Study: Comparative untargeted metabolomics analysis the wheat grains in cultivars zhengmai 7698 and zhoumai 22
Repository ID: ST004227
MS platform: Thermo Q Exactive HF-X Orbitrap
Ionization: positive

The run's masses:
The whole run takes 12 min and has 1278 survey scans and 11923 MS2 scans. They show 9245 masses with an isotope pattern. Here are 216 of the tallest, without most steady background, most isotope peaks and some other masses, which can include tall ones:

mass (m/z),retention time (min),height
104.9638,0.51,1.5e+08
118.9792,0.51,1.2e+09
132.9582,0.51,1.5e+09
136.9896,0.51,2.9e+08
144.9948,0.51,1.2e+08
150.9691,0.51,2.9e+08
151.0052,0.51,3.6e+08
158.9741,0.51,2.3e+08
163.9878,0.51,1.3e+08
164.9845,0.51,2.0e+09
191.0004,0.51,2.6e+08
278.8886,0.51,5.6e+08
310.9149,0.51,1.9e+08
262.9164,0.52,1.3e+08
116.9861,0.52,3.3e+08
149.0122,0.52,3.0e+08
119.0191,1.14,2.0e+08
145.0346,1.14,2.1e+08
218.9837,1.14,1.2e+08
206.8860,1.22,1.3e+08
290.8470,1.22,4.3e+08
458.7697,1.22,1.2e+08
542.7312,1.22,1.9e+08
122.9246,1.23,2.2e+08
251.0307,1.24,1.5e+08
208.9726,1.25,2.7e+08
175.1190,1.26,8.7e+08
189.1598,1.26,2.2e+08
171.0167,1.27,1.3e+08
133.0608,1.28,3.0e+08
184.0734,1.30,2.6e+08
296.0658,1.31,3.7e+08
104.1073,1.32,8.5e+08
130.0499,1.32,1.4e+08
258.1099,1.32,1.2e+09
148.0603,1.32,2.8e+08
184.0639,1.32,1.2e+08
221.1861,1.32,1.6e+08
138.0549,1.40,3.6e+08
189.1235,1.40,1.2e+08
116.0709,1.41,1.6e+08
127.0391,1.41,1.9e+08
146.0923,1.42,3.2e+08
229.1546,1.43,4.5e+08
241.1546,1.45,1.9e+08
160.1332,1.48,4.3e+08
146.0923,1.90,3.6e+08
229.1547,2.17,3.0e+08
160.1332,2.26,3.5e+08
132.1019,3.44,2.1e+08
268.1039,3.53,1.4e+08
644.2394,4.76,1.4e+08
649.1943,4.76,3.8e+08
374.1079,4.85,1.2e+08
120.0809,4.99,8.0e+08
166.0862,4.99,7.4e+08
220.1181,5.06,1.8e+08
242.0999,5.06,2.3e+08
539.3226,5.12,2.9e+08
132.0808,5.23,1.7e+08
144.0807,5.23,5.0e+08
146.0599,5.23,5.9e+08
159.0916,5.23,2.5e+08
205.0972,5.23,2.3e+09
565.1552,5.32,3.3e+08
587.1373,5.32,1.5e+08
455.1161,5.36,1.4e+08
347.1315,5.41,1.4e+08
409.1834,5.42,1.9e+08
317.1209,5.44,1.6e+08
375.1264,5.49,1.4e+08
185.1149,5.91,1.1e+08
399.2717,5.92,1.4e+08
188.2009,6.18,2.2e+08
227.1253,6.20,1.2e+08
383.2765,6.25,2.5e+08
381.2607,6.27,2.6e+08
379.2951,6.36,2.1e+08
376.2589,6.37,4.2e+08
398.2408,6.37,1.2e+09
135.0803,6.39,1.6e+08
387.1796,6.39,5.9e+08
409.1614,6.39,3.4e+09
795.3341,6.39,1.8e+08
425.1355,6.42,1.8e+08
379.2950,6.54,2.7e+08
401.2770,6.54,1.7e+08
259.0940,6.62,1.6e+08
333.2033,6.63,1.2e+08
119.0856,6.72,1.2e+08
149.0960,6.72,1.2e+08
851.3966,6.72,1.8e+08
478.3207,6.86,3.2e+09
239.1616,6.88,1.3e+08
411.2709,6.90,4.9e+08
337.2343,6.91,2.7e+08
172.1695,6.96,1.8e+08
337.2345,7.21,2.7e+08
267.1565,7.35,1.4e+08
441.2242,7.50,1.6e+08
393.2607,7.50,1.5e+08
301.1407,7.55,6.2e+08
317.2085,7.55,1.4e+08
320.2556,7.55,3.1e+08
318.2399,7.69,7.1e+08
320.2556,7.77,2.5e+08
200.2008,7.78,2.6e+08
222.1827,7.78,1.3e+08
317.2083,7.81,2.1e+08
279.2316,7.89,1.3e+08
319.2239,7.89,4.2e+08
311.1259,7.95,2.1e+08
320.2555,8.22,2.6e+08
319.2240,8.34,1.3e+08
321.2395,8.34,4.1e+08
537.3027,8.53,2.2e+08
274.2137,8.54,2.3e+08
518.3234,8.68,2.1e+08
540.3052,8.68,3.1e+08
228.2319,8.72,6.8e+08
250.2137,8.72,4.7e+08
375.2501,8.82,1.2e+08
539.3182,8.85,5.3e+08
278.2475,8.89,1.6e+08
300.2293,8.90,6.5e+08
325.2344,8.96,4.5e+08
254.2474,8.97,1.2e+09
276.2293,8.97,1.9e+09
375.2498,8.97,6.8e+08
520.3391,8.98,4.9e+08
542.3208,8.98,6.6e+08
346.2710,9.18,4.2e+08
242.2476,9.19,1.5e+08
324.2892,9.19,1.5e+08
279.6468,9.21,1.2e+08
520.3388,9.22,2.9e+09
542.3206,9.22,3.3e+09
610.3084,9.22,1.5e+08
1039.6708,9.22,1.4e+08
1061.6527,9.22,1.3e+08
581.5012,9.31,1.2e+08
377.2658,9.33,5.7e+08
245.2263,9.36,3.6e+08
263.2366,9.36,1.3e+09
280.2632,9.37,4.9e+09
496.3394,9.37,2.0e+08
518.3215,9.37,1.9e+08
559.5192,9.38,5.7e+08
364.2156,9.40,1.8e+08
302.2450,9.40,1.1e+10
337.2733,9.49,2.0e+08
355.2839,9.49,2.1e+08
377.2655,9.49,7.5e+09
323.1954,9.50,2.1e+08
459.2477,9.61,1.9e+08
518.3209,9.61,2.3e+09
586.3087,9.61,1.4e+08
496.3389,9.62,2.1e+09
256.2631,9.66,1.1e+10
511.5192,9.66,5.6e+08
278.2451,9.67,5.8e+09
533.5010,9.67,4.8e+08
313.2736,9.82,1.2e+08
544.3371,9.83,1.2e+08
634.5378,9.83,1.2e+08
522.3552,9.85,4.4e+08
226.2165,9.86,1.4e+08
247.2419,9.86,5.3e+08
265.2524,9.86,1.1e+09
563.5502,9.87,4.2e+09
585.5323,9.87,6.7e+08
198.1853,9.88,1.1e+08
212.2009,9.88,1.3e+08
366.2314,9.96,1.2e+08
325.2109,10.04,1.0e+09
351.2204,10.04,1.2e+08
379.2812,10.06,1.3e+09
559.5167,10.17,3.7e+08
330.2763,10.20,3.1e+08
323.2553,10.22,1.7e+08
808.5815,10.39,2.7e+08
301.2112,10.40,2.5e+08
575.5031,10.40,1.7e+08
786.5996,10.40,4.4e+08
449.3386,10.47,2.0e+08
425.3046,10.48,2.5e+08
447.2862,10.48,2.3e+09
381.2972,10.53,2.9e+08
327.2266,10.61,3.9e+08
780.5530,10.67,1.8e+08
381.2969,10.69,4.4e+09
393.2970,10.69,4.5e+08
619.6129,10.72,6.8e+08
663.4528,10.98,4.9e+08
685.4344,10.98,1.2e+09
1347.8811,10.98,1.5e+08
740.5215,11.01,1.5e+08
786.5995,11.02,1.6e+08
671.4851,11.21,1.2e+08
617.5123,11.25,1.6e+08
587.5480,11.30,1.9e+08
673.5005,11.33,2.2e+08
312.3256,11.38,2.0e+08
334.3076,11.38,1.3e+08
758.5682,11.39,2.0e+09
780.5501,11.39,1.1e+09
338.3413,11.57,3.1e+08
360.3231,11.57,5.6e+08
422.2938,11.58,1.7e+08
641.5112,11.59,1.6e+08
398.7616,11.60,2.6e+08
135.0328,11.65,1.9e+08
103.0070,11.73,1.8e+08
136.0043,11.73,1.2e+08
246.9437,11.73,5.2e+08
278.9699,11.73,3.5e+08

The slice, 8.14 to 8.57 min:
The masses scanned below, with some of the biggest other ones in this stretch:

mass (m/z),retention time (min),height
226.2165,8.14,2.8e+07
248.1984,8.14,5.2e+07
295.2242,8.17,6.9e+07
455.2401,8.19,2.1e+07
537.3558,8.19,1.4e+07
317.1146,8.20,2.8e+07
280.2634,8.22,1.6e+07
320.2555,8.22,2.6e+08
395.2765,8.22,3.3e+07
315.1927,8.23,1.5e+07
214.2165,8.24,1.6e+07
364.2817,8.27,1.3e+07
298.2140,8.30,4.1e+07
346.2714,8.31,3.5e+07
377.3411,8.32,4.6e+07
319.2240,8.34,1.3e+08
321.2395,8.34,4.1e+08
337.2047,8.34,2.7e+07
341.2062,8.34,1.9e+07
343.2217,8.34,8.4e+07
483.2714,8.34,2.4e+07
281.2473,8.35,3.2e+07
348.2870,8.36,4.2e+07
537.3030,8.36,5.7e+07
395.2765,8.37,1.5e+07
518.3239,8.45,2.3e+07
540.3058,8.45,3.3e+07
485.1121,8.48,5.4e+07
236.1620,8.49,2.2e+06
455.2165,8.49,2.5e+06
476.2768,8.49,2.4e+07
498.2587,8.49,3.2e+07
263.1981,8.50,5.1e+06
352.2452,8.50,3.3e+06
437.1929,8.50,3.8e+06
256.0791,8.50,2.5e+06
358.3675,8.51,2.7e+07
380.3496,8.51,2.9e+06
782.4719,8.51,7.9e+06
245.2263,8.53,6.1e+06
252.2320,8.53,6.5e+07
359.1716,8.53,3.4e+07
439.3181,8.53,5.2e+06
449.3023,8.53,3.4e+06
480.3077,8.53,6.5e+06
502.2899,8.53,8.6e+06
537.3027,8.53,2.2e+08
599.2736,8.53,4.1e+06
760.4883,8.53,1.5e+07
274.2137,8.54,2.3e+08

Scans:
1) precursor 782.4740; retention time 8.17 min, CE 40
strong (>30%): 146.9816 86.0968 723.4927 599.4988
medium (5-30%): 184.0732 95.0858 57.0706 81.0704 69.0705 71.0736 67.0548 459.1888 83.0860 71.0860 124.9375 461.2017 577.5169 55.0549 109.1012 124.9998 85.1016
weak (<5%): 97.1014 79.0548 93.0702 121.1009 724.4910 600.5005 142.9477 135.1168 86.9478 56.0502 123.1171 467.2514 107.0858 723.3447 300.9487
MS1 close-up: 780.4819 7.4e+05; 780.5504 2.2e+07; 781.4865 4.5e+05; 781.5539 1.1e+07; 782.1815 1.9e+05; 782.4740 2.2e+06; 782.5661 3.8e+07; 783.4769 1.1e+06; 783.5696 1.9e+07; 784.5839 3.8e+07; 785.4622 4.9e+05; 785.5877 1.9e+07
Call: Fragments with one fitting formula: 109.1012 C8H13+, 95.0858 C7H11+, 86.0968 C5H12N+, 85.1016 C6H13+, 83.0860 C6H11+, 81.0704 C6H9+, 71.0860 C5H11+, 69.0705 C5H9+, 67.0548 C5H7+, 57.0706 C4H9+, 55.0549 C4H7+. The spectrum may be mixed.

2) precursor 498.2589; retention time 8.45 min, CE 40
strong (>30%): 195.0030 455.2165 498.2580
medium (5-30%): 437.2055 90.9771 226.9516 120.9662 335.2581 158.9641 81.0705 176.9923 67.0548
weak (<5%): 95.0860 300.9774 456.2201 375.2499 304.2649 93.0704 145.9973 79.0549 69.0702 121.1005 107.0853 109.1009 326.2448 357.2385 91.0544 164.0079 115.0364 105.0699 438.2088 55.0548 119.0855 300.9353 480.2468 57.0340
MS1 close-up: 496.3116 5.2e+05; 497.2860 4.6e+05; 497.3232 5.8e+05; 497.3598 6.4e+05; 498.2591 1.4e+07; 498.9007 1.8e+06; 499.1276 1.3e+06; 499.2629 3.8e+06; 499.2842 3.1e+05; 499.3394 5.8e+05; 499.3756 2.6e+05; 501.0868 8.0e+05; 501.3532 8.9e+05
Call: Probably LPE 18:3, C23H42NO7P, as [M+Na]+.
Annotated peaks:
- m/z 67.0548 C5H7+
- m/z 81.0705 C6H9+
- m/z 95.0860 C7H11+
- m/z 176.9923 C3H7NaO5P+
- m/z 195.0030 C3H9NaO6P+
- m/z 375.2499 C21H36NaO4+
- m/z 437.2055 C21H35NaO6P+ (loss of C2H7NO)
- m/z 455.2165 C21H37NaO7P+ (loss of C2H5N)
- m/z 498.2580 C23H42NNaO7P+ precursor

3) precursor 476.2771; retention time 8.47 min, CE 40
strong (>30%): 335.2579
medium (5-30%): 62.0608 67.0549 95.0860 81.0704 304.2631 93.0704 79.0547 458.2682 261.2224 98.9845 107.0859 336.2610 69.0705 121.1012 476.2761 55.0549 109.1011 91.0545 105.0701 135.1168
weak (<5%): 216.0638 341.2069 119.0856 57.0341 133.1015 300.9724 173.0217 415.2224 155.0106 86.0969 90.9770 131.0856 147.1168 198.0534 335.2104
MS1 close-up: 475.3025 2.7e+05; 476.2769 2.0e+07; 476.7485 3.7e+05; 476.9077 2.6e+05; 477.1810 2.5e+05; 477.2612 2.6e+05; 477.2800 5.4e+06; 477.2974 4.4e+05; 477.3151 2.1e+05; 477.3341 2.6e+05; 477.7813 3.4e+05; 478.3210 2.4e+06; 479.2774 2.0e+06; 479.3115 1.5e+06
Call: Comes out with scan 2, and the two masses fit one molecule, C23H42NO7P, as [M+Na]+ there and [M+H]+ here. Level 3: LPE 18:3 | C23H42NO7P | [M+H]+.
Annotated peaks:
- m/z 55.0549 C4H7+
- m/z 57.0341 C3H5O+
- m/z 62.0608 C2H8NO+
- m/z 67.0549 C5H7+
- m/z 69.0705 C5H9+
- m/z 79.0547 C6H7+
- m/z 81.0704 C6H9+
- m/z 91.0545 C7H7+
- m/z 93.0704 C7H9+
- m/z 95.0860 C7H11+
- m/z 98.9845 H4O4P+
- m/z 105.0701 C8H9+
- m/z 107.0859 C8H11+
- m/z 109.1011 C8H13+
- m/z 119.0856 C9H11+
- m/z 121.1012 C9H13+
- m/z 135.1168 C10H15+
- m/z 216.0638 C5H15NO6P+
- m/z 261.2224 C18H29O+
- m/z 304.2631 C20H34NO+
- m/z 335.2579 C21H35O3+
- m/z 458.2682 C23H41NO6P+ (loss of H2O)
- m/z 476.2761 C23H43NO7P+ precursor

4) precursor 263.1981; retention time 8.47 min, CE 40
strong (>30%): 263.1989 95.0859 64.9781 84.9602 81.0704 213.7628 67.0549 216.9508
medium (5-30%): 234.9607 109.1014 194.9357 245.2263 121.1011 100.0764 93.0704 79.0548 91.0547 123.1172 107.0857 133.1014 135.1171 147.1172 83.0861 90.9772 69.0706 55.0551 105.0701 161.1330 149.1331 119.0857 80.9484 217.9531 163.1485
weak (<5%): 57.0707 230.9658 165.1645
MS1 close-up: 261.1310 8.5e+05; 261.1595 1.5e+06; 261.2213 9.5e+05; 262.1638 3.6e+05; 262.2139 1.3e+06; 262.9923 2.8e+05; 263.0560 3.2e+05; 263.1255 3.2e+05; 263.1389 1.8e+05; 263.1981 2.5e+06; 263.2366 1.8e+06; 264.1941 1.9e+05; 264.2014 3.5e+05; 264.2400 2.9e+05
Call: Tentative composition C15H28NaO2+. The spectrum may be mixed.
Annotated peaks:
- m/z 55.0551 C4H7+
- m/z 57.0707 C4H9+
- m/z 67.0549 C5H7+
- m/z 69.0706 C5H9+
- m/z 79.0548 C6H7+
- m/z 81.0704 C6H9+
- m/z 83.0861 C6H11+
- m/z 91.0547 C7H7+
- m/z 93.0704 C7H9+
- m/z 95.0859 C7H11+
- m/z 105.0701 C8H9+
- m/z 107.0857 C8H11+
- m/z 109.1014 C8H13+
- m/z 119.0857 C9H11+
- m/z 121.1011 C9H13+
- m/z 123.1172 C9H15+
- m/z 133.1014 C10H13+
- m/z 135.1171 C10H15+
- m/z 149.1331 C11H17+
- m/z 161.1330 C12H17+
- m/z 163.1485 C12H19+
- m/z 165.1645 C12H21+ (loss of C3H7NaO2)
- m/z 263.1989 C15H28NaO2+ precursor

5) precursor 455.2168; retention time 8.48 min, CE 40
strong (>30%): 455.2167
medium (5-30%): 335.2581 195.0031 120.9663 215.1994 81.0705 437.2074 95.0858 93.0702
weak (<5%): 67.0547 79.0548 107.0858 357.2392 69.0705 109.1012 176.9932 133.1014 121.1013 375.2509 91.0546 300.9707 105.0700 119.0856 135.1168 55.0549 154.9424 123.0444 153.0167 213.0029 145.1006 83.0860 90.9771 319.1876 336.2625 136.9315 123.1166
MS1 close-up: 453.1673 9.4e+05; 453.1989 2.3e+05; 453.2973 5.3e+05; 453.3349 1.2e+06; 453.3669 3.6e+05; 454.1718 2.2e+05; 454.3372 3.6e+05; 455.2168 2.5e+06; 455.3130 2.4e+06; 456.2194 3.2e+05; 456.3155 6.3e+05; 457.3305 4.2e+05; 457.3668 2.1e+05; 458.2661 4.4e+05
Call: Comes out with scan 2, whose fragments include this mass, so it may be a piece formed before the scan. From this scan alone: Likely formula C21H37O7P ([M+Na]+, ion C21H37NaO7P+). Class: Glycerophospholipids.
Annotated peaks:
- m/z 55.0549 C4H7+
- m/z 67.0547 C5H7+
- m/z 69.0705 C5H9+
- m/z 79.0548 C6H7+
- m/z 81.0705 C6H9+
- m/z 83.0860 C6H11+
- m/z 91.0546 C7H7+
- m/z 93.0702 C7H9+
- m/z 95.0858 C7H11+
- m/z 105.0700 C8H9+
- m/z 107.0858 C8H11+
- m/z 109.1012 C8H13+
- m/z 119.0856 C9H11+
- m/z 121.1013 C9H13+
- m/z 123.0444 C7H7O2+
- m/z 123.1166 C9H15+
- m/z 133.1014 C10H13+
- m/z 135.1168 C10H15+
- m/z 145.1006 C11H13+
- m/z 153.0167 C5H6NaO4+
- m/z 176.9932 C3H7NaO5P+
- m/z 195.0031 C3H9NaO6P+
- m/z 319.1876 C17H28NaO4+
- m/z 335.2581 C19H36NaO3+
- m/z 375.2509 C21H36NaO4+ (loss of HPO3)
- m/z 437.2074 C21H35NaO6P+ (loss of H2O)
- m/z 455.2167 C21H37NaO7P+ precursor

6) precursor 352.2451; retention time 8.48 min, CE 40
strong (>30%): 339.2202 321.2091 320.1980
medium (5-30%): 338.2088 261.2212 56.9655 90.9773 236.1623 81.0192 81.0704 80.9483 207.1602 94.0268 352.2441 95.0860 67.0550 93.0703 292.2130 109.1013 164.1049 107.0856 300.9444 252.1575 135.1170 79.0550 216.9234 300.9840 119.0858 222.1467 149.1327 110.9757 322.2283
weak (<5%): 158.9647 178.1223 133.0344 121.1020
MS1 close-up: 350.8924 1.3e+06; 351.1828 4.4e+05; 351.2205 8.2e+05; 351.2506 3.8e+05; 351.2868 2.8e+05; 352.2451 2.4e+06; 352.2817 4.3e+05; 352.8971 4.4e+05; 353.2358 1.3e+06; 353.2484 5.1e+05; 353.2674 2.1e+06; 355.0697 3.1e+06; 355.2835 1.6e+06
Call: Tentative composition C18H35NNaO4+. Another ion of the same compound would help confirm this.

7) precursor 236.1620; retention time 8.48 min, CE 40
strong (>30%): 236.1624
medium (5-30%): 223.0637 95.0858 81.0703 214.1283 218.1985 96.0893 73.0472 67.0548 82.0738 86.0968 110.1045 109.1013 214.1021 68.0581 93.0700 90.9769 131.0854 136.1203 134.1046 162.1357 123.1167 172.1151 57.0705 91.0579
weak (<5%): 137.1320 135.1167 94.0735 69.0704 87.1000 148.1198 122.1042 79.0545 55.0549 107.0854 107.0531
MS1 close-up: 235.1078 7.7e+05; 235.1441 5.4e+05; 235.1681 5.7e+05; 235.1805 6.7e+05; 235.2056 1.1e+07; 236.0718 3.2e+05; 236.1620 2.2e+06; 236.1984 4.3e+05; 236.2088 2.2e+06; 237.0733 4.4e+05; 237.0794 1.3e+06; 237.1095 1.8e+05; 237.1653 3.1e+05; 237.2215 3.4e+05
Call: Fragments with one fitting formula: 123.1167 C9H15+, 109.1013 C8H13+, 95.0858 C7H11+, 86.0968 C5H12N+, 81.0703 C6H9+, 69.0704 C5H9+, 67.0548 C5H7+, 57.0705 C4H9+, 55.0549 C4H7+. Often a marker: 86.0968 (leucine or isoleucine immonium); isomers are possible. The spectrum may be mixed.

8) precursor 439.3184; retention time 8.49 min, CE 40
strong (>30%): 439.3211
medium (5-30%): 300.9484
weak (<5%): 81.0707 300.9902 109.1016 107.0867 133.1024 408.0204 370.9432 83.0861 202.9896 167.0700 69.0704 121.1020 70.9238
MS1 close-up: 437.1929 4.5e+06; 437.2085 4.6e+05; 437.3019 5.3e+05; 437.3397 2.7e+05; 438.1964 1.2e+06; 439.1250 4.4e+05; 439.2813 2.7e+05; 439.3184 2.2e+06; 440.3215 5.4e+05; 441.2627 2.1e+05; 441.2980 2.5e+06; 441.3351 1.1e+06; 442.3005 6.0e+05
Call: Fragments with one fitting formula: 121.1020 C9H13+, 109.1016 C8H13+, 83.0861 C6H11+, 81.0707 C6H9+, 69.0704 C5H9+.

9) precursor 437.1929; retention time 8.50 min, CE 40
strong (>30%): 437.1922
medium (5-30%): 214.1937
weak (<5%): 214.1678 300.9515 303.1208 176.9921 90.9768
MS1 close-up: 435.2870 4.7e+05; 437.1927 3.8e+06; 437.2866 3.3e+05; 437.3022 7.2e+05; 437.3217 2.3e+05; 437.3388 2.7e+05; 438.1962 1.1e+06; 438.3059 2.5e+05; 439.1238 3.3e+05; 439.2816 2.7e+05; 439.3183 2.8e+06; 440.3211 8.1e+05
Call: Tentative composition C24H30NaO6+.

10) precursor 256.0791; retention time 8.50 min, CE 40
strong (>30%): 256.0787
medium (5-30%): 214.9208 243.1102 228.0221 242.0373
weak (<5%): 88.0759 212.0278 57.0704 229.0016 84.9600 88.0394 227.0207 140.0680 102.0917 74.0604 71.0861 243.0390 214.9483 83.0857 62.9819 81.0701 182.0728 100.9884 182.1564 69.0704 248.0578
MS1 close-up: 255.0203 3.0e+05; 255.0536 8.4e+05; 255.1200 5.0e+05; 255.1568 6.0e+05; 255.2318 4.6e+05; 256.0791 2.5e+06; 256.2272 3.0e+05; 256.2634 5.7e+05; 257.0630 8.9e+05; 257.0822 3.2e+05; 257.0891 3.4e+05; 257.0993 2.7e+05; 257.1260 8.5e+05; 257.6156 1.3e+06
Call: Fragments with one fitting formula: 102.0917 C5H12NO+, 88.0759 C4H10NO+, 88.0394 C3H6NO2+, 74.0604 C3H8NO+, 71.0861 C5H11+, 69.0704 C5H9+, 57.0704 C4H9+.

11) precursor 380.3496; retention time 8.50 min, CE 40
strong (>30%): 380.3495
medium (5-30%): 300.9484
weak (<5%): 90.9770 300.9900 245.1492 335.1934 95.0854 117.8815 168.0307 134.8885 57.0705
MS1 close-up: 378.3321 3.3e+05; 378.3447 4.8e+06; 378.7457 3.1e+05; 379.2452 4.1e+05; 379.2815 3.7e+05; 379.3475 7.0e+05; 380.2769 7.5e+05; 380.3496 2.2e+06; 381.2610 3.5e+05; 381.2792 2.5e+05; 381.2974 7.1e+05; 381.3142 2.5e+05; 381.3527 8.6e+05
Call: Ion formula C22H47NNaO2+; adduct and structure open. Another ion of the same compound would help confirm this.

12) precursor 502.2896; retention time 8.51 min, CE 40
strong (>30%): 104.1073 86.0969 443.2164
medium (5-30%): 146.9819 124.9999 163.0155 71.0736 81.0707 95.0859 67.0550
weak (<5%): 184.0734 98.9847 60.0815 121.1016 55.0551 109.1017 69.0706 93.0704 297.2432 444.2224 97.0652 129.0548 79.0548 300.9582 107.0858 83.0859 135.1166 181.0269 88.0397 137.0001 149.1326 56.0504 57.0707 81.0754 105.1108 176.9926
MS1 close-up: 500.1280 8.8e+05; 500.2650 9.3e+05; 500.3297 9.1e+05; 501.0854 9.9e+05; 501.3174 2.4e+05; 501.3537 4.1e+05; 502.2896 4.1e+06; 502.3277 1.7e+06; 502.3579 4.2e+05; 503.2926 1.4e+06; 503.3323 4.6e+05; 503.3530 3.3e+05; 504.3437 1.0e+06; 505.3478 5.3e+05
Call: Likely formula C23H46NO7P ([M+Na]+, ion C23H46NNaO7P+). Class: Glycerophospholipids.
Annotated peaks:
- m/z 67.0550 C5H7+
- m/z 81.0707 C6H9+
- m/z 86.0969 C5H12N+
- m/z 95.0859 C7H11+
- m/z 104.1073 C5H14NO+
- m/z 146.9819 C2H5NaO4P+
- m/z 443.2164 C20H37NaO7P+ (loss of C3H9N)

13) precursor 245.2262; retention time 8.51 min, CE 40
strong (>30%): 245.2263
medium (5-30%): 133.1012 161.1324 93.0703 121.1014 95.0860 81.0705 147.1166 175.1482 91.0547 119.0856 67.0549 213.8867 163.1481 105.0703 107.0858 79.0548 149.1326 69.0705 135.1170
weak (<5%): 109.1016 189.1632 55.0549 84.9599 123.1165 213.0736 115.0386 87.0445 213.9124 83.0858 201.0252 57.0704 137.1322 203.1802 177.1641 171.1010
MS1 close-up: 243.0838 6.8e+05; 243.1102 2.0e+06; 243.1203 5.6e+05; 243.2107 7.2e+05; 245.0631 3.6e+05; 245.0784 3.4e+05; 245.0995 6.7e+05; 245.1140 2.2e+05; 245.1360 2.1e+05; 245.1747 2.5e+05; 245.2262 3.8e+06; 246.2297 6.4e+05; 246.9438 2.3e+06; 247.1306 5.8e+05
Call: Ion formula C18H29+; adduct and structure open.
Annotated peaks:
- m/z 55.0549 C4H7+
- m/z 57.0704 C4H9+
- m/z 67.0549 C5H7+
- m/z 69.0705 C5H9+
- m/z 79.0548 C6H7+
- m/z 81.0705 C6H9+
- m/z 83.0858 C6H11+
- m/z 91.0547 C7H7+
- m/z 93.0703 C7H9+
- m/z 95.0860 C7H11+
- m/z 105.0703 C8H9+
- m/z 107.0858 C8H11+
- m/z 109.1016 C8H13+
- m/z 119.0856 C9H11+
- m/z 121.1014 C9H13+
- m/z 123.1165 C9H15+
- m/z 133.1012 C10H13+
- m/z 135.1170 C10H15+
- m/z 137.1322 C10H17+
- m/z 147.1166 C11H15+ (loss of C7H14)
- m/z 149.1326 C11H17+ (loss of C7H12)
- m/z 161.1324 C12H17+ (loss of C6H12)
- m/z 163.1481 C12H19+ (loss of C6H10)
- m/z 175.1482 C13H19+ (loss of C5H10)
- m/z 177.1641 C13H21+ (loss of C5H8)
- m/z 203.1802 C15H23+ (loss of C3H6)
- m/z 245.2263 C18H29+ precursor

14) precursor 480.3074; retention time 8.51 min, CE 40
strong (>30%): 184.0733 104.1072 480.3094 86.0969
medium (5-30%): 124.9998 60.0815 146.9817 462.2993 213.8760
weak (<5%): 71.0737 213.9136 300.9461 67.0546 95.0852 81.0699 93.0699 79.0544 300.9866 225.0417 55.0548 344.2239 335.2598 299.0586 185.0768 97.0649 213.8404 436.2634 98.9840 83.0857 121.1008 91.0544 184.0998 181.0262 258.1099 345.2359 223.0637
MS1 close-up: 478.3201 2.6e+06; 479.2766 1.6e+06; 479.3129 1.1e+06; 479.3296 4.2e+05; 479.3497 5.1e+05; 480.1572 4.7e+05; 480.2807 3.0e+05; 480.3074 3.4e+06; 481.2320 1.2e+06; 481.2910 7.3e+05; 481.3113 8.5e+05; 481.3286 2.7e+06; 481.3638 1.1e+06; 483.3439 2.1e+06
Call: Elutes with scan 12, and the two masses fit one molecule, C23H46NO7P, as [M+Na]+ there and [M+H]+ here. So this ion is probably C23H47NO7P+.
Annotated peaks:
- m/z 60.0815 C3H10N+
- m/z 86.0969 C5H12N+
- m/z 104.1072 C5H14NO+
- m/z 124.9998 C2H6O4P+
- m/z 184.0733 C5H15NO4P+
- m/z 462.2993 C23H45NO6P+ (loss of H2O)
- m/z 480.3094 C23H47NO7P+ precursor

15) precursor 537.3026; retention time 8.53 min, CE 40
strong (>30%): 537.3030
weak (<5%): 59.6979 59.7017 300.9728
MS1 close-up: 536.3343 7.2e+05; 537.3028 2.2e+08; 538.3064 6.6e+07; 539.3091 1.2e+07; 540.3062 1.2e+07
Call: Tentative composition C27H46NaO9+. This scan alone may not settle the call.

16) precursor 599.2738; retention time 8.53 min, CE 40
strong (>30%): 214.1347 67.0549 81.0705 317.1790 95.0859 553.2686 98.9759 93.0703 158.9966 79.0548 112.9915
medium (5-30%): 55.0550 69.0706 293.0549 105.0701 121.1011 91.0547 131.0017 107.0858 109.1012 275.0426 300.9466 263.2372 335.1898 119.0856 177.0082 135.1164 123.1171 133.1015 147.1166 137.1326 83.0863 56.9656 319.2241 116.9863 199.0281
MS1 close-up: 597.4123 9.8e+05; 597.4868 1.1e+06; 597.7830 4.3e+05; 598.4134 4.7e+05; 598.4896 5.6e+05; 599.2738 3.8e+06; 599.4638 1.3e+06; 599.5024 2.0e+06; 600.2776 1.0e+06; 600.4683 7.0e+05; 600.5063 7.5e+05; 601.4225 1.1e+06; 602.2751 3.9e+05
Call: Precursor loses CH2O2 to 553.2686. Fragments with one fitting formula: 147.1166 C11H15+, 137.1326 C10H17+, 133.1015 C10H13+, 123.1171 C9H15+, 121.1011 C9H13+, 119.0856 C9H11+, 109.1012 C8H13+, 107.0858 C8H11+, 105.0701 C8H9+, 95.0859 C7H11+, 93.0703 C7H9+, 91.0547 C7H7+, 83.0863 C6H11+, 81.0705 C6H9+, 79.0548 C6H7+, 69.0706 C5H9+, 67.0549 C5H7+, 55.0550 C4H7+. Often a marker: 91.0547 (benzyl or tropylium); isomers are possible.

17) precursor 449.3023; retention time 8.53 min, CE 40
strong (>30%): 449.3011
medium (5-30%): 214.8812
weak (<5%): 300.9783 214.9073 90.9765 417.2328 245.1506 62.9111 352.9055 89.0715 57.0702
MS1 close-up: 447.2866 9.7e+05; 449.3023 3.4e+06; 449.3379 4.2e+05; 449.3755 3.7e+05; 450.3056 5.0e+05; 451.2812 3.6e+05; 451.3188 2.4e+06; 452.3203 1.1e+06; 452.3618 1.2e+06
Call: Fragments with one fitting formula: 89.0715 C3H9N2O+, 57.0702 C4H9+.

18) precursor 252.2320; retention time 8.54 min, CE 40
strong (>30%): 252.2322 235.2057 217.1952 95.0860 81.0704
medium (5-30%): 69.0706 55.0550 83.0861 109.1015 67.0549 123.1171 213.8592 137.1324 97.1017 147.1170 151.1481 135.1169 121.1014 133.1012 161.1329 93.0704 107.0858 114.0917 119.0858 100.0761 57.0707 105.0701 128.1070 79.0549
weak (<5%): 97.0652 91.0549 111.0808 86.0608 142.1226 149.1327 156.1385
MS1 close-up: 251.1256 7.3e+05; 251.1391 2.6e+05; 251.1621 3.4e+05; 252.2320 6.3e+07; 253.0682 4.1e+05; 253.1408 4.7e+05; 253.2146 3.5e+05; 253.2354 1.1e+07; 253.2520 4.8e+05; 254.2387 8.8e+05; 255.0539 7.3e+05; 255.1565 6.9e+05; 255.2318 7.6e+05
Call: A weak lead: FA 16:2 amide, C16H29NO, [M+H]+.
Annotated peaks:
- m/z 55.0550 C4H7+
- m/z 57.0707 C4H9+
- m/z 67.0549 C5H7+
- m/z 69.0706 C5H9+
- m/z 79.0549 C6H7+
- m/z 81.0704 C6H9+
- m/z 83.0861 C6H11+
- m/z 86.0608 C4H8NO+
- m/z 91.0549 C7H7+
- m/z 93.0704 C7H9+
- m/z 95.0860 C7H11+
- m/z 97.0652 C6H9O+
- m/z 97.1017 C7H13+
- m/z 100.0761 C5H10NO+
- m/z 105.0701 C8H9+
- m/z 107.0858 C8H11+
- m/z 109.1015 C8H13+
- m/z 111.0808 C7H11O+
- m/z 114.0917 C6H12NO+
- m/z 119.0858 C9H11+
- m/z 121.1014 C9H13+
- m/z 123.1171 C9H15+
- m/z 128.1070 C7H14NO+
- m/z 133.1012 C10H13+
- m/z 135.1169 C10H15+
- m/z 137.1324 C10H17+
- m/z 142.1226 C8H16NO+
- m/z 149.1327 C11H17+
- m/z 151.1481 C11H19+
- m/z 156.1385 C9H18NO+ (loss of C7H12)
- m/z 217.1952 C16H25+ (loss of H2O + NH3)
- m/z 235.2057 C16H27O+ (loss of NH3)
- m/z 252.2322 C16H30NO+ precursor

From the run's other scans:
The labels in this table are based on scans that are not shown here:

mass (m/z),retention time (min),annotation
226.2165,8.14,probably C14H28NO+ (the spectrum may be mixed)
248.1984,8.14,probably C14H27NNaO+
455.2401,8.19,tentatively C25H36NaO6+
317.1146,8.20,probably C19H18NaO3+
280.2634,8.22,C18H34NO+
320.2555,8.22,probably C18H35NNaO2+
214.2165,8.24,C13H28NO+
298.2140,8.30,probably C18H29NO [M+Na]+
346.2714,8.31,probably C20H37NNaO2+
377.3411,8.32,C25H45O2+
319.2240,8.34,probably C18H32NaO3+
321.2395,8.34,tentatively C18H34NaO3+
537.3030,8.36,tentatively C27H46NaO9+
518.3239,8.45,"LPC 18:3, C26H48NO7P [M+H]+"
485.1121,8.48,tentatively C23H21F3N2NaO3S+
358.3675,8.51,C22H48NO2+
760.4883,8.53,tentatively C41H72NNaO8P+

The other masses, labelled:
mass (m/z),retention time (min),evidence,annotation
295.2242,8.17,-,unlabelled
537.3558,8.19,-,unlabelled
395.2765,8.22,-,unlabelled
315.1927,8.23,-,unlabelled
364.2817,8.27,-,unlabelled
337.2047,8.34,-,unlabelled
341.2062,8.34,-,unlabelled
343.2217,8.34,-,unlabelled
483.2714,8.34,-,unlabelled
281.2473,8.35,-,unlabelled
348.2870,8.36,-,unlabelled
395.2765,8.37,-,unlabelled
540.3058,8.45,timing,probably [M+Na]+ of the molecule that gives 518.3239 (LPC 18:3)
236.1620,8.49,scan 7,unlabelled
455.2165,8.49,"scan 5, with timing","C21H37NaO7P+, probably an in-source fragment of the molecule that gives 498.2587 (likely LPE 18:3)"
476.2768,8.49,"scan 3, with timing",probably [M+H]+ of the molecule that gives 498.2587 (likely LPE 18:3)
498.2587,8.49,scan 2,"likely LPE 18:3, C23H42NO7P [M+Na]+"
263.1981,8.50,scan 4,tentatively C15H28NaO2+ (the spectrum may be mixed)
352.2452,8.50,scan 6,tentatively C18H35NNaO4+
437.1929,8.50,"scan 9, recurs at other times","tentatively C24H30NaO6+ (perhaps background, or a peak's tail)"
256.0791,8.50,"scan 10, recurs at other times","unlabelled (perhaps background, or a peak's tail)"
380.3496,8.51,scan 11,probably C22H47NNaO2+
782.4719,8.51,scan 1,unlabelled
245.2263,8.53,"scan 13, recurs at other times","C18H29+ (perhaps background, or a peak's tail)"
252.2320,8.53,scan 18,"tentatively FA 16:2 amide, C16H29NO [M+H]+"
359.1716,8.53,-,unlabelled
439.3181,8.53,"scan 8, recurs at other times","unlabelled (perhaps background, or a peak's tail)"
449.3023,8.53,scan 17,unlabelled
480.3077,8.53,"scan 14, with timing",probably [M+H]+ of the molecule that gives 502.2899 (C23H46NO7P)
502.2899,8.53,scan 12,probably C23H46NO7P [M+Na]+
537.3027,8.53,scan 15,tentatively C27H46NaO9+
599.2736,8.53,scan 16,unlabelled
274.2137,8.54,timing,probably [M+Na]+ of the molecule that gives 252.2320 (tentatively FA 16:2 amide)

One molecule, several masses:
- At 8.45 min, 2 masses probably come from one molecule, LPC 18:3 (C26H48NO7P): 518.3239 [M+H]+ and 540.3058 [M+Na]+.
- At 8.49 min, 3 masses probably come from one molecule, likely LPE 18:3 (C23H42NO7P): 498.2587 [M+Na]+, 476.2768 [M+H]+ and 455.2165 fragment.
- At 8.53 min, 2 masses probably come from one molecule, tentatively FA 16:2 amide (C16H29NO): 252.2320 [M+H]+ and 274.2137 [M+Na]+.
- At 8.53 min, 2 masses probably come from one molecule, C23H46NO7P: 502.2899 [M+Na]+ and 480.3077 [M+H]+.